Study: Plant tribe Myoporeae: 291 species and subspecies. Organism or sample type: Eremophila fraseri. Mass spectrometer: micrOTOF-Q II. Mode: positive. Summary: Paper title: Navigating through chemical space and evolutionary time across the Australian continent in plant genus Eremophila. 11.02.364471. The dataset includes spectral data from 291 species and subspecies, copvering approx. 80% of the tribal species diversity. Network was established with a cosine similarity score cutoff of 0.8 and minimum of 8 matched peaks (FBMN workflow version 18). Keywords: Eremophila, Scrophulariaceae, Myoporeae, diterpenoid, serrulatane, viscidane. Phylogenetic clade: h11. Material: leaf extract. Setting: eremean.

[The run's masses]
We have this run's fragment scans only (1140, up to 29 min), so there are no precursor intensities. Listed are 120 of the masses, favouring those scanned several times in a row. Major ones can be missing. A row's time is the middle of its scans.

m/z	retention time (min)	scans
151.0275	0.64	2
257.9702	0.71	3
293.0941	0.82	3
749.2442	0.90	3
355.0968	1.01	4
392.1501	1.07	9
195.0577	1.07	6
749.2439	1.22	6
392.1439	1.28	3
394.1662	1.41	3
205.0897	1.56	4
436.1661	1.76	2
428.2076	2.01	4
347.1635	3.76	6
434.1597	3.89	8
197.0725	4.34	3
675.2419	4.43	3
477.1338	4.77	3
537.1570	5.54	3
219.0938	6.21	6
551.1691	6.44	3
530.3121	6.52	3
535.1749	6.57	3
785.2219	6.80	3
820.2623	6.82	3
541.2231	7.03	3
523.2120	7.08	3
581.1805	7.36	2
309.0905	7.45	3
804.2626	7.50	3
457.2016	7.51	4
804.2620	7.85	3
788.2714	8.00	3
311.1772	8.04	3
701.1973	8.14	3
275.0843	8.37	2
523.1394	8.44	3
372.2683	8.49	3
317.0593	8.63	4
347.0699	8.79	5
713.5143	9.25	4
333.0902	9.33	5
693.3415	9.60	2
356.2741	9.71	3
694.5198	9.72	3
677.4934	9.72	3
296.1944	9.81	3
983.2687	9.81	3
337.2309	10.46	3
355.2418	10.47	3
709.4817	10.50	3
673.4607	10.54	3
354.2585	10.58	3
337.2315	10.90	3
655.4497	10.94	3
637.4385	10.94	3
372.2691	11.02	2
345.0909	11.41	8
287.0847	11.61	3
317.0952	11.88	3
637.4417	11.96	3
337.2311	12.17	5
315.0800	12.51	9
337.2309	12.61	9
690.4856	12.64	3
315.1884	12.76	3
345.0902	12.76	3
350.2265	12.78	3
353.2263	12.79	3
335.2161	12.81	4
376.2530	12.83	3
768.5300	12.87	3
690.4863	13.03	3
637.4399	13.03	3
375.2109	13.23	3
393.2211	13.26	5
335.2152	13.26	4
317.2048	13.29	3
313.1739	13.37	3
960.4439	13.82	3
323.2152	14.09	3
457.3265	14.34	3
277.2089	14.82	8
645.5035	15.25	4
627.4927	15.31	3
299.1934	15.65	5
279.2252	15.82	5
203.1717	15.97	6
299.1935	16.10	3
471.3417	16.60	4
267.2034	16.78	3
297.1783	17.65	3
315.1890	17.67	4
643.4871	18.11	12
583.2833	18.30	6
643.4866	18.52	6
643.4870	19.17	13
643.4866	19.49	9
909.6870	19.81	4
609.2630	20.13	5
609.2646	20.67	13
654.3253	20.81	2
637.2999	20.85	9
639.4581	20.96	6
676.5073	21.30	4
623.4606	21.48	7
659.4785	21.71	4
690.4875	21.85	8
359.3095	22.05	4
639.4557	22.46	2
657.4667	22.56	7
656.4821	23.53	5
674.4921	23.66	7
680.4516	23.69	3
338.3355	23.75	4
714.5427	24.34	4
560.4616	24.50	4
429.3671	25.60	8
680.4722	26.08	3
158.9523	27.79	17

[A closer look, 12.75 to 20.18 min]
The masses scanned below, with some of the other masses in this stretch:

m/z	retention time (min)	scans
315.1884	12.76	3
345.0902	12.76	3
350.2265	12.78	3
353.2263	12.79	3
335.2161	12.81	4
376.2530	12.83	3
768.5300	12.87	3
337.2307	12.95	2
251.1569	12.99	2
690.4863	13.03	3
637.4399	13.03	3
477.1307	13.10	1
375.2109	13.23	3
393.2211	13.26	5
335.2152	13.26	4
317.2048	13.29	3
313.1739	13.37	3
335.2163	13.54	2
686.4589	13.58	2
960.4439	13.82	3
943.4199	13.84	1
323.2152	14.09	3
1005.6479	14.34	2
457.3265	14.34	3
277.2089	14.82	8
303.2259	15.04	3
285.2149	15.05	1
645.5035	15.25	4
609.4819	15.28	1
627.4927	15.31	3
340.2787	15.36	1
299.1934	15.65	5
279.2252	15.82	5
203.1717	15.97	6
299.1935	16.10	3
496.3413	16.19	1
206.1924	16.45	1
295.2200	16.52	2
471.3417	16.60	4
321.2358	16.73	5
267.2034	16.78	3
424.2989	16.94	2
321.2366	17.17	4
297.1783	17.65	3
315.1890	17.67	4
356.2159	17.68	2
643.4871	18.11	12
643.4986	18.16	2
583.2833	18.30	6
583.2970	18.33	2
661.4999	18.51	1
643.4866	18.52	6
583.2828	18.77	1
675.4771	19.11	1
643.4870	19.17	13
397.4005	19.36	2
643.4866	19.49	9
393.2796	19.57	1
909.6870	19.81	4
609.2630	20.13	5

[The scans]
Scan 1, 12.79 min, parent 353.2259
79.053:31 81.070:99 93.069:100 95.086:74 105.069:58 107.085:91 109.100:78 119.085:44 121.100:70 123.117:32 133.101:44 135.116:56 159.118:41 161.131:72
Ion C18H34NaO5+, likely [M+Na]+ of C18H34O5; structure open.
Fragment ions: m/z 159.118 C12H15+; m/z 135.116 C10H15+; m/z 133.101 C10H13+; m/z 123.117 C9H15+; m/z 105.069 C8H9+; m/z 95.086 C7H11+; m/z 81.070 C6H9+

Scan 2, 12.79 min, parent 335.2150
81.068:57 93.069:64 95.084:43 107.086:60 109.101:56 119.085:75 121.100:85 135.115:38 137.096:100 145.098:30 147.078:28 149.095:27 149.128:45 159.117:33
Tentative composition C18H32NaO4+. This ion alone may not settle the call.
Fragment ions: m/z 159.117 C12H15+; m/z 147.078 C8H12NaO+; m/z 137.096 C9H13O+; m/z 109.101 C8H13+; m/z 107.086 C8H11+

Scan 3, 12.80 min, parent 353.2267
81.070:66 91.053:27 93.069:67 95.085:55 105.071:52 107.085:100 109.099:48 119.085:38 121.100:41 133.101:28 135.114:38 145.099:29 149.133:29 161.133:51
Ion C18H34NaO5+, likely [M+Na]+ of C18H34O5; structure open.
Fragment ions: m/z 161.133 C12H17+; m/z 149.133 C11H17+; m/z 133.101 C10H13+; m/z 119.085 C9H11+; m/z 107.085 C8H11+; m/z 105.071 C8H9+; m/z 95.085 C7H11+; m/z 93.069 C7H9+; m/z 81.070 C6H9+

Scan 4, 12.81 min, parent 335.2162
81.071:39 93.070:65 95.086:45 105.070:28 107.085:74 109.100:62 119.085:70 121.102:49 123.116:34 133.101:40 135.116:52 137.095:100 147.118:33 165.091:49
Ion C20H31O4+, likely [M+H]+ of C20H30O4; structure open.
Fragment ions: m/z 165.091 C10H13O2+; m/z 147.118 C11H15+; m/z 137.095 C9H13O+; m/z 135.116 C10H15+; m/z 133.101 C10H13+; m/z 123.116 C9H15+; m/z 121.102 C9H13+; m/z 119.085 C9H11+; m/z 109.100 C8H13+; m/z 107.085 C8H11+; m/z 105.070 C8H9+; m/z 95.086 C7H11+; m/z 93.070 C7H9+; m/z 81.071 C6H9+

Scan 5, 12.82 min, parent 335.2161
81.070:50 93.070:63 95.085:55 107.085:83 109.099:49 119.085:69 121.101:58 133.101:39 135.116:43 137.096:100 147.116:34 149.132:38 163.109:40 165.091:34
Ion C20H31O4+, likely [M+H]+ of C20H30O4; structure open.
Fragment ions: m/z 165.091 C10H13O2+; m/z 149.132 C11H17+; m/z 147.116 C11H15+; m/z 137.096 C9H13O+; m/z 135.116 C10H15+; m/z 133.101 C10H13+; m/z 121.101 C9H13+; m/z 119.085 C9H11+; m/z 109.099 C8H13+; m/z 107.085 C8H11+; m/z 95.085 C7H11+; m/z 93.070 C7H9+; m/z 81.070 C6H9+

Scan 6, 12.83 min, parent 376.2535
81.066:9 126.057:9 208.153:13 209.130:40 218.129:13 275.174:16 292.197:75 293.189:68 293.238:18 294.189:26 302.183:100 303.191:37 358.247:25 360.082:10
Tentative composition C21H34N3O3+.
Ranked candidates for C21H33N3O3 [M+H]+: 0.43 CC(C)(C)C(=O)Nc1cc(NC(=O)C(C)(C)C)cc(NC(=O)C(C)(C)C)c1; 0.04 CC(C)CC(=O)Nc1cc(NC(=O)C(C)(C)C)cc(NC(=O)C(C)(C)C)c1; 0.53 something else
Fragment ions: m/z 358.247 C21H32N3O2+; m/z 302.183 C17H24N3O2+; m/z 275.174 C16H23N2O2+; m/z 218.129 C12H16N3O+; m/z 209.130 C11H17N2O2+

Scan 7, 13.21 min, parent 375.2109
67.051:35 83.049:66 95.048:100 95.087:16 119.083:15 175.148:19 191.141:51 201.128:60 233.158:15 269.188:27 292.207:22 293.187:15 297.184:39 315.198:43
Tentative composition C22H31O5+.
Fragment ions: m/z 315.198 C20H27O3+; m/z 297.184 C20H25O2+; m/z 293.187 C21H25O+; m/z 269.188 C19H25O+; m/z 201.128 C14H17O+; m/z 191.141 C13H19O+; m/z 175.148 C13H19+; m/z 119.083 C9H11+; m/z 95.087 C7H11+; m/z 95.048 C6H7O+; m/z 83.049 C5H7O+

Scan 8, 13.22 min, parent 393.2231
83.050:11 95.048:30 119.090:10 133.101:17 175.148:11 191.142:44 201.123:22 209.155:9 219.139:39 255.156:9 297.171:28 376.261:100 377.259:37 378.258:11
Tentative composition C22H33O6+. Likely class: Prenol lipids.
Fragment ions: m/z 297.171 C16H25O5+; m/z 219.139 C14H19O2+; m/z 209.155 C13H21O2+; m/z 191.142 C13H19O+; m/z 175.148 C13H19+; m/z 133.101 C10H13+; m/z 95.048 C6H7O+; m/z 83.050 C5H7O+

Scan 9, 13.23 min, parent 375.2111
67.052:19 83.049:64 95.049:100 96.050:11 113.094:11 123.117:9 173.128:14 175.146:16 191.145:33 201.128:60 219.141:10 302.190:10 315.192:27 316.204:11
Tentative composition C22H31O5+.
Fragment ions: m/z 315.192 C20H27O3+; m/z 201.128 C14H17O+; m/z 175.146 C13H19+; m/z 123.117 C9H15+; m/z 113.094 C7H13O+; m/z 95.049 C6H7O+; m/z 83.049 C5H7O+

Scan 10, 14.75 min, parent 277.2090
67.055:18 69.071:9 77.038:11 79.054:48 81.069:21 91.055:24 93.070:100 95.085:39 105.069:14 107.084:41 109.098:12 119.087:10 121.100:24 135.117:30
Tentative composition C16H30NaO2+.
Fragment ions: m/z 135.117 C10H15+; m/z 119.087 C9H11+; m/z 95.085 C7H11+; m/z 93.070 C7H9+; m/z 91.055 C7H7+; m/z 69.071 C5H9+; m/z 67.055 C5H7+

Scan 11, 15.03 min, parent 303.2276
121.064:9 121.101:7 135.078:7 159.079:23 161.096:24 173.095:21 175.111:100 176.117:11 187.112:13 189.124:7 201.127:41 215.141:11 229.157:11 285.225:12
Composition C20H31O2+; not identified further.
Ranked candidates for C20H30O2 [M+H]+: 0.07 CC(C)=CCCC(C)C1CCC(CO)c2c(O)cc(C)cc21; 0.05 C=C(C)C(O)CCC(C)C1CCC(C)c2cc(O)c(C)cc21; 0.04 CC(C)=CCCC(C)C1c2cc(C)cc(O)c2C(C)CC1O; 0.03 Cc1cc(O)c2c(c1)C(C(C)CCC1OC1(C)C)CCC2C; 0.81 something else
Fragment ions: m/z 229.157 C16H21O+; m/z 215.141 C15H19O+; m/z 201.127 C14H17O+; m/z 187.112 C13H15O+; m/z 175.111 C12H15O+; m/z 173.095 C12H13O+; m/z 161.096 C11H13O+; m/z 159.079 C11H11O+; m/z 121.101 C9H13+; m/z 121.064 C8H9O+

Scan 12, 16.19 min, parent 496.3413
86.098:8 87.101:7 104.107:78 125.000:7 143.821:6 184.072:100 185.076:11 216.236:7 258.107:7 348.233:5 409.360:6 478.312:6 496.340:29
Composition C24H51NO7P+; not identified further. Likely class: Glycerophospholipids.
Fragment ions: m/z 496.340 precursor; m/z 348.233 C17H35NO4P+; m/z 258.107 C8H21NO6P+; m/z 184.072 C5H15NO4P+; m/z 125.000 C2H6O4P+; m/z 104.107 C5H14NO+; m/z 86.098 C5H12N+

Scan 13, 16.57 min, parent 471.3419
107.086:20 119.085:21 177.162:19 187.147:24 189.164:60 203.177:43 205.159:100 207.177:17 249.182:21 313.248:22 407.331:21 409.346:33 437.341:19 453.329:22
Tentative composition C30H47O4+. Likely class: Prenol lipids.
Ranked candidates: 0.28 euscaphic acid, CC1CCC2(C(=O)O)CCC3(C)C(=CCC4C5(C)CC(O)C(O)C(C)(C)C5CCC43C)C2C1(C)O as [M+H-H2O]+; 0.08 Gypsogenin, CC1(C)CCC2(C(=O)O)CCC3(C)C(=CCC4C5(C)CCC(O)C(C)(C=O)C5CCC43C)C2C1 as [M+H]+; 0.03 Lup-20(29)-en-28-oic acid, 2,3-dihydroxy-, C=C(C)C1CCC2(C(=O)O)CCC3(C)C(=CCC4C5(C)CC(O)C(O)C(C)(C)C5CCC43C)C12 as [M+H]+; 0.61 something else
Fragment ions: m/z 409.346 C29H45O+; m/z 407.331 C29H43O+; m/z 249.182 C16H25O2+; m/z 205.159 C14H21O+; m/z 203.177 C15H23+; m/z 189.164 C14H21+; m/z 187.147 C14H19+; m/z 177.162 C13H21+; m/z 119.085 C9H11+; m/z 107.086 C8H11+

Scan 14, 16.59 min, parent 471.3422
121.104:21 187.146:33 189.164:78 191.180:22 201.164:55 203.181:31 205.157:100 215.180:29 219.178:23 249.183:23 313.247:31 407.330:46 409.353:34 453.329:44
Tentative composition C30H47O4+.
Ranked candidates: 0.11 euscaphic acid, CC1CCC2(C(=O)O)CCC3(C)C(=CCC4C5(C)CC(O)C(O)C(C)(C)C5CCC43C)C2C1(C)O as [M+H-H2O]+; 0.05 Lantic acid, CC1CCC2(C(=O)O)CCC3(C)C(=CCC4C56CCC(O)(OC5)C(C)(C)C6CCC43C)C2C1C as [M+H]+; 0.04 3-Oxopomolic acid, CC1CCC2(C(=O)O)CCC3(C)C(=CCC4C5(C)CCC(=O)C(C)(C)C5CCC43C)C2C1(C)O as [M+H]+; 0.03 Lantanolic acid, CC1(C)CCC2(C(=O)O)CCC3(C)C(=CCC4C56CCC(O)(OC5)C(C)(C)C6CCC43C)C2C1 as [M+H]+; 0.77 something else
Fragment ions: m/z 407.330 C29H43O+; m/z 249.183 C16H25O2+; m/z 215.180 C16H23+; m/z 205.157 C14H21O+; m/z 203.181 C15H23+; m/z 201.164 C15H21+; m/z 191.180 C14H23+; m/z 189.164 C14H21+; m/z 187.146 C14H19+

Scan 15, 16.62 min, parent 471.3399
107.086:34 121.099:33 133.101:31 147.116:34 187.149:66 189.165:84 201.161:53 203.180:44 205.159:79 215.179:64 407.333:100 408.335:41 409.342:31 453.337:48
Tentative composition C30H47O4+.
Ranked candidates: 0.11 euscaphic acid, CC1CCC2(C(=O)O)CCC3(C)C(=CCC4C5(C)CC(O)C(O)C(C)(C)C5CCC43C)C2C1(C)O as [M+H-H2O]+; 0.05 Lantic acid, CC1CCC2(C(=O)O)CCC3(C)C(=CCC4C56CCC(O)(OC5)C(C)(C)C6CCC43C)C2C1C as [M+H]+; 0.04 3-Oxopomolic acid, CC1CCC2(C(=O)O)CCC3(C)C(=CCC4C5(C)CCC(=O)C(C)(C)C5CCC43C)C2C1(C)O as [M+H]+; 0.03 Lantanolic acid, CC1(C)CCC2(C(=O)O)CCC3(C)C(=CCC4C56CCC(O)(OC5)C(C)(C)C6CCC43C)C2C1 as [M+H]+; 0.77 something else
Fragment ions: m/z 453.337 C30H45O3+; m/z 409.342 C29H45O+; m/z 407.333 C29H43O+; m/z 215.179 C16H23+; m/z 205.159 C14H21O+; m/z 203.180 C15H23+; m/z 201.161 C15H21+; m/z 189.165 C14H21+; m/z 187.149 C14H19+; m/z 147.116 C11H15+; m/z 133.101 C10H13+; m/z 121.099 C9H13+; m/z 107.086 C8H11+

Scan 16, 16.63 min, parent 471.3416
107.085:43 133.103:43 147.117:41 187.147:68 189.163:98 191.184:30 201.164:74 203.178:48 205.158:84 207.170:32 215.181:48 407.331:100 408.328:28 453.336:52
Tentative composition C30H47O4+.
Ranked candidates: 0.11 euscaphic acid, CC1CCC2(C(=O)O)CCC3(C)C(=CCC4C5(C)CC(O)C(O)C(C)(C)C5CCC43C)C2C1(C)O as [M+H-H2O]+; 0.05 Lantic acid, CC1CCC2(C(=O)O)CCC3(C)C(=CCC4C56CCC(O)(OC5)C(C)(C)C6CCC43C)C2C1C as [M+H]+; 0.04 3-Oxopomolic acid, CC1CCC2(C(=O)O)CCC3(C)C(=CCC4C5(C)CCC(=O)C(C)(C)C5CCC43C)C2C1(C)O as [M+H]+; 0.03 Lantanolic acid, CC1(C)CCC2(C(=O)O)CCC3(C)C(=CCC4C56CCC(O)(OC5)C(C)(C)C6CCC43C)C2C1 as [M+H]+; 0.77 something else
Fragment ions: m/z 453.336 C30H45O3+; m/z 407.331 C29H43O+; m/z 215.181 C16H23+; m/z 205.158 C14H21O+; m/z 203.178 C15H23+; m/z 201.164 C15H21+; m/z 189.163 C14H21+; m/z 187.147 C14H19+; m/z 147.117 C11H15+; m/z 133.103 C10H13+; m/z 107.085 C8H11+

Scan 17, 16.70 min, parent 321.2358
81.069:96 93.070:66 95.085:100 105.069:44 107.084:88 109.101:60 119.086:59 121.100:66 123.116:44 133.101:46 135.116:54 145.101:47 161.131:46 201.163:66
Tentative composition C18H34NaO3+. This spectrum alone may not be enough to confirm it.
Fragment ions: m/z 145.101 C11H13+; m/z 135.116 C10H15+; m/z 133.101 C10H13+; m/z 119.086 C9H11+; m/z 109.101 C8H13+; m/z 93.070 C7H9+

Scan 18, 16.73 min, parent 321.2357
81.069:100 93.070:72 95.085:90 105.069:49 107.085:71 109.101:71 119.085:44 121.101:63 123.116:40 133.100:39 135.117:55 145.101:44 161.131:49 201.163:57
Tentative composition C18H34NaO3+. This spectrum alone may not be enough to confirm it.
Fragment ions: m/z 145.101 C11H13+; m/z 135.117 C10H15+; m/z 121.101 C9H13+; m/z 119.085 C9H11+; m/z 107.085 C8H11+; m/z 95.085 C7H11+; m/z 93.070 C7H9+

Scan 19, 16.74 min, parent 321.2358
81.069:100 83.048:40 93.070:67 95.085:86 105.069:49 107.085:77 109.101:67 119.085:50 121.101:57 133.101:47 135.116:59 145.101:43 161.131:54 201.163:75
Tentative composition C18H34NaO3+. This spectrum alone may not be enough to confirm it.
Fragment ions: m/z 145.101 C11H13+; m/z 133.101 C10H13+; m/z 121.101 C9H13+; m/z 109.101 C8H13+; m/z 107.085 C8H11+; m/z 95.085 C7H11+; m/z 93.070 C7H9+; m/z 81.069 C6H9+

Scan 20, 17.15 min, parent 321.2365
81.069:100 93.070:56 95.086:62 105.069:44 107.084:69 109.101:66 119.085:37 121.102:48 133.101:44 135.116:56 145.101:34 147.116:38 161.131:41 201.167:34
Tentative composition C18H34NaO3+. This spectrum alone may not be enough to confirm it.
Fragment ions: m/z 145.101 C11H13+; m/z 135.116 C10H15+; m/z 133.101 C10H13+; m/z 121.102 C9H13+; m/z 119.085 C9H11+; m/z 109.101 C8H13+; m/z 105.069 C8H9+; m/z 95.086 C7H11+; m/z 93.070 C7H9+; m/z 81.069 C6H9+

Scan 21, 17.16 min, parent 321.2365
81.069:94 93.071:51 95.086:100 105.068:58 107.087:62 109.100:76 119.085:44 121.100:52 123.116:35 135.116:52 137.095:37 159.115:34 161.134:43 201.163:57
Tentative composition C18H34NaO3+. This spectrum alone may not be enough to confirm it.
Fragment ions: m/z 135.116 C10H15+; m/z 107.087 C8H11+; m/z 95.086 C7H11+; m/z 93.071 C7H9+

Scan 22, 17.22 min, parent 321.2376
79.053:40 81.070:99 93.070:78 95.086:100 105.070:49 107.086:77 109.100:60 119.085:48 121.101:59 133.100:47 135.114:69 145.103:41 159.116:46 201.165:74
Tentative composition C18H34NaO3+. This spectrum alone may not be enough to confirm it.
Fragment ions: m/z 201.165 C15H21+; m/z 145.103 C11H13+; m/z 121.101 C9H13+; m/z 119.085 C9H11+; m/z 107.086 C8H11+; m/z 105.070 C8H9+; m/z 95.086 C7H11+; m/z 93.070 C7H9+; m/z 81.070 C6H9+

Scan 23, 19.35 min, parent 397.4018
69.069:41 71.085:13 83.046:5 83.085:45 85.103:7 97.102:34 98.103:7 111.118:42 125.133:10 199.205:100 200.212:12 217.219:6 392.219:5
Composition C26H53O2+; not identified further.
Fragment ions: m/z 199.205 C13H27O+; m/z 125.133 C9H17+; m/z 111.118 C8H15+; m/z 97.102 C7H13+; m/z 83.085 C6H11+; m/z 71.085 C5H11+; m/z 69.069 C5H9+

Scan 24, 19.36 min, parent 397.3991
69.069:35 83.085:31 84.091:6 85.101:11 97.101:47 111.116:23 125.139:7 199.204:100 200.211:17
Composition C26H53O2+; not identified further.
Fragment ions: m/z 199.204 C13H27O+; m/z 111.116 C8H15+; m/z 97.101 C7H13+; m/z 85.101 C6H13+; m/z 83.085 C6H11+; m/z 69.069 C5H9+

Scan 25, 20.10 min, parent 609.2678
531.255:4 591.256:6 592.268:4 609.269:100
Tentative composition C32H42NaO10+.
Ranked candidates for C32H42O10 [M+Na]+: 0.12 COc1c(CC=C(C)C)c2c(c(O)c1C(C)=O)C(CC(C)C)C1C(=O)C(C(C)=O)=C3OC(C(C)(C)O)CC3(O)C1(O)O2; 0.88 something else
Fragment ions: m/z 609.269 precursor; m/z 591.256 C32H40NaO9+

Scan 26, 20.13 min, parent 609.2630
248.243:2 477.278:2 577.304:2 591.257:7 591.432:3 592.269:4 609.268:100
Tentative composition C32H42NaO10+. A better scan would help confirm this.
Fragment ions: m/z 609.268 precursor; m/z 591.257 C32H40NaO9+

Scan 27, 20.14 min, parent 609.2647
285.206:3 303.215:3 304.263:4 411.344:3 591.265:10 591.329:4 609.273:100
Tentative composition C32H42NaO10+. A better scan would help confirm this.

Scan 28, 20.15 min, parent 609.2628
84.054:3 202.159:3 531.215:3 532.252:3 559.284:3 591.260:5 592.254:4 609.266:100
Tentative composition C32H42NaO10+. A better scan would help confirm this.

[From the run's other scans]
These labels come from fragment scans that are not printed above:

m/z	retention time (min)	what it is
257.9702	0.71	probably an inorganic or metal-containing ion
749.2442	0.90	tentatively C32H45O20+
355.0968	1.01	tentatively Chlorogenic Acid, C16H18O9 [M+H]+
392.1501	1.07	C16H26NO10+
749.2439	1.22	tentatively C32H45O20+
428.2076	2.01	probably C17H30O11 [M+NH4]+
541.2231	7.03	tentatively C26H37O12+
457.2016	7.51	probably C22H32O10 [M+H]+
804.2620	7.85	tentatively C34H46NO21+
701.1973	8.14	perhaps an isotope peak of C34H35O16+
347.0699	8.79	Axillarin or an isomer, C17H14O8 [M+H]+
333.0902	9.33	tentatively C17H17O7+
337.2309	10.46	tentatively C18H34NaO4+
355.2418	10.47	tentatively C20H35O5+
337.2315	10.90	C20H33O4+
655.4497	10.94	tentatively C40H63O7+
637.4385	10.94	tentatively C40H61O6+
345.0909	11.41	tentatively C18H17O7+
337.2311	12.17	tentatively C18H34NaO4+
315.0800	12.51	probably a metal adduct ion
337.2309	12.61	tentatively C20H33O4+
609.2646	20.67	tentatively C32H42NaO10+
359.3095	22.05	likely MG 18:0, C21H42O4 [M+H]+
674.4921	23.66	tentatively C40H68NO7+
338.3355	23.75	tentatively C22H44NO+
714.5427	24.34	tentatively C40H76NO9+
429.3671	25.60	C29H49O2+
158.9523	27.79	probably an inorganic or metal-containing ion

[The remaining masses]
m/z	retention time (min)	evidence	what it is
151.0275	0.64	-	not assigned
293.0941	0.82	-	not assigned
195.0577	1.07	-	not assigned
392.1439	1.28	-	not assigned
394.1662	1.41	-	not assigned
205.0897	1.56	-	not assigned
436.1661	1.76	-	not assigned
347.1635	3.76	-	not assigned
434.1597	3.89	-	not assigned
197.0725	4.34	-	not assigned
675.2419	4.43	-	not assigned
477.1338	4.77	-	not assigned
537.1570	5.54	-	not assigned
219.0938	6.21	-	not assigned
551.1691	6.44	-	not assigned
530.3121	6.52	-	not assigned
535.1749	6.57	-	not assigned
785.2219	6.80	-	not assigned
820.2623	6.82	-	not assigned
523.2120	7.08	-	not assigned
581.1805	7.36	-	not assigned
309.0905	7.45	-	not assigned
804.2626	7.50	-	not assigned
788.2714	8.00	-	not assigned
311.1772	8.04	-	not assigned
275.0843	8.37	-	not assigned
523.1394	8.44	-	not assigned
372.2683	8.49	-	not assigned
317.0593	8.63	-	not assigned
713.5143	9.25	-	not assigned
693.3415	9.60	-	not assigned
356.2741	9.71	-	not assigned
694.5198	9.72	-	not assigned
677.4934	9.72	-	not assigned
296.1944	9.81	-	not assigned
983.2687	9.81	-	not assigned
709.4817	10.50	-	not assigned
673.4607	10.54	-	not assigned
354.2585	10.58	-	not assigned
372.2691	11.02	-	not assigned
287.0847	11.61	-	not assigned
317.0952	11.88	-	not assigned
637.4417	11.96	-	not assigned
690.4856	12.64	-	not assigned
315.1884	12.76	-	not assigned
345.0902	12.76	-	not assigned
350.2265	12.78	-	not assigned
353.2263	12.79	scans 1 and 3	probably C18H34O5 [M+Na]+
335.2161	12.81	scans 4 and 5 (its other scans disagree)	probably C20H30O4 [M+H]+
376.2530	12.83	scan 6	tentatively C21H34N3O3+
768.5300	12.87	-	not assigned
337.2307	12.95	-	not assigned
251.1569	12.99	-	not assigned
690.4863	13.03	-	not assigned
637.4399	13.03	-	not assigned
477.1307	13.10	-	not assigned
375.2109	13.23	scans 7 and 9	tentatively C22H31O5+
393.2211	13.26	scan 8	tentatively C22H33O6+
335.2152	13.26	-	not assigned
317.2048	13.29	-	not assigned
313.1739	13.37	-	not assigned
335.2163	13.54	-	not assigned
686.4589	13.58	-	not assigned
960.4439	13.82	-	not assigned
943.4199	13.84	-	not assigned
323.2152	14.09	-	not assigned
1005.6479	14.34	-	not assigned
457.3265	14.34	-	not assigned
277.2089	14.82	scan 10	tentatively C16H30NaO2+
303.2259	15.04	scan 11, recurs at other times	C20H31O2+ (perhaps background, or a peak's tail)
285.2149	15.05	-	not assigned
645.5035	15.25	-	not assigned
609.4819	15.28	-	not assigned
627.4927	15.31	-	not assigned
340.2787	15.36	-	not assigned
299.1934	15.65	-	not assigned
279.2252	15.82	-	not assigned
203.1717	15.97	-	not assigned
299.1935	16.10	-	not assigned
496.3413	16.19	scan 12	C24H51NO7P+
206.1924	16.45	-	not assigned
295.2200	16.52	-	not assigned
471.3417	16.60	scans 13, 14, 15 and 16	tentatively C30H47O4+
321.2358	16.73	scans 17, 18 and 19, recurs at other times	tentatively C18H34NaO3+ (perhaps background, or a peak's tail)
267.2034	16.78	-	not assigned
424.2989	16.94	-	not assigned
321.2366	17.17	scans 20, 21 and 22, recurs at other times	tentatively C18H34NaO3+ (perhaps background, or a peak's tail)
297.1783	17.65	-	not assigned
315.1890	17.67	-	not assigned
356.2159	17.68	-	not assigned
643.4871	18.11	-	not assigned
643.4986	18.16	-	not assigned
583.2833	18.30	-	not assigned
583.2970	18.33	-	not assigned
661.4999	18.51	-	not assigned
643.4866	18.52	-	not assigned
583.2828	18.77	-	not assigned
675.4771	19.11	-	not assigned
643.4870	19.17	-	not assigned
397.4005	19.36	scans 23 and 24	C26H53O2+
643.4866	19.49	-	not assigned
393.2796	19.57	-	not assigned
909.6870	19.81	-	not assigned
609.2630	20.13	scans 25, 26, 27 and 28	tentatively C32H42NaO10+
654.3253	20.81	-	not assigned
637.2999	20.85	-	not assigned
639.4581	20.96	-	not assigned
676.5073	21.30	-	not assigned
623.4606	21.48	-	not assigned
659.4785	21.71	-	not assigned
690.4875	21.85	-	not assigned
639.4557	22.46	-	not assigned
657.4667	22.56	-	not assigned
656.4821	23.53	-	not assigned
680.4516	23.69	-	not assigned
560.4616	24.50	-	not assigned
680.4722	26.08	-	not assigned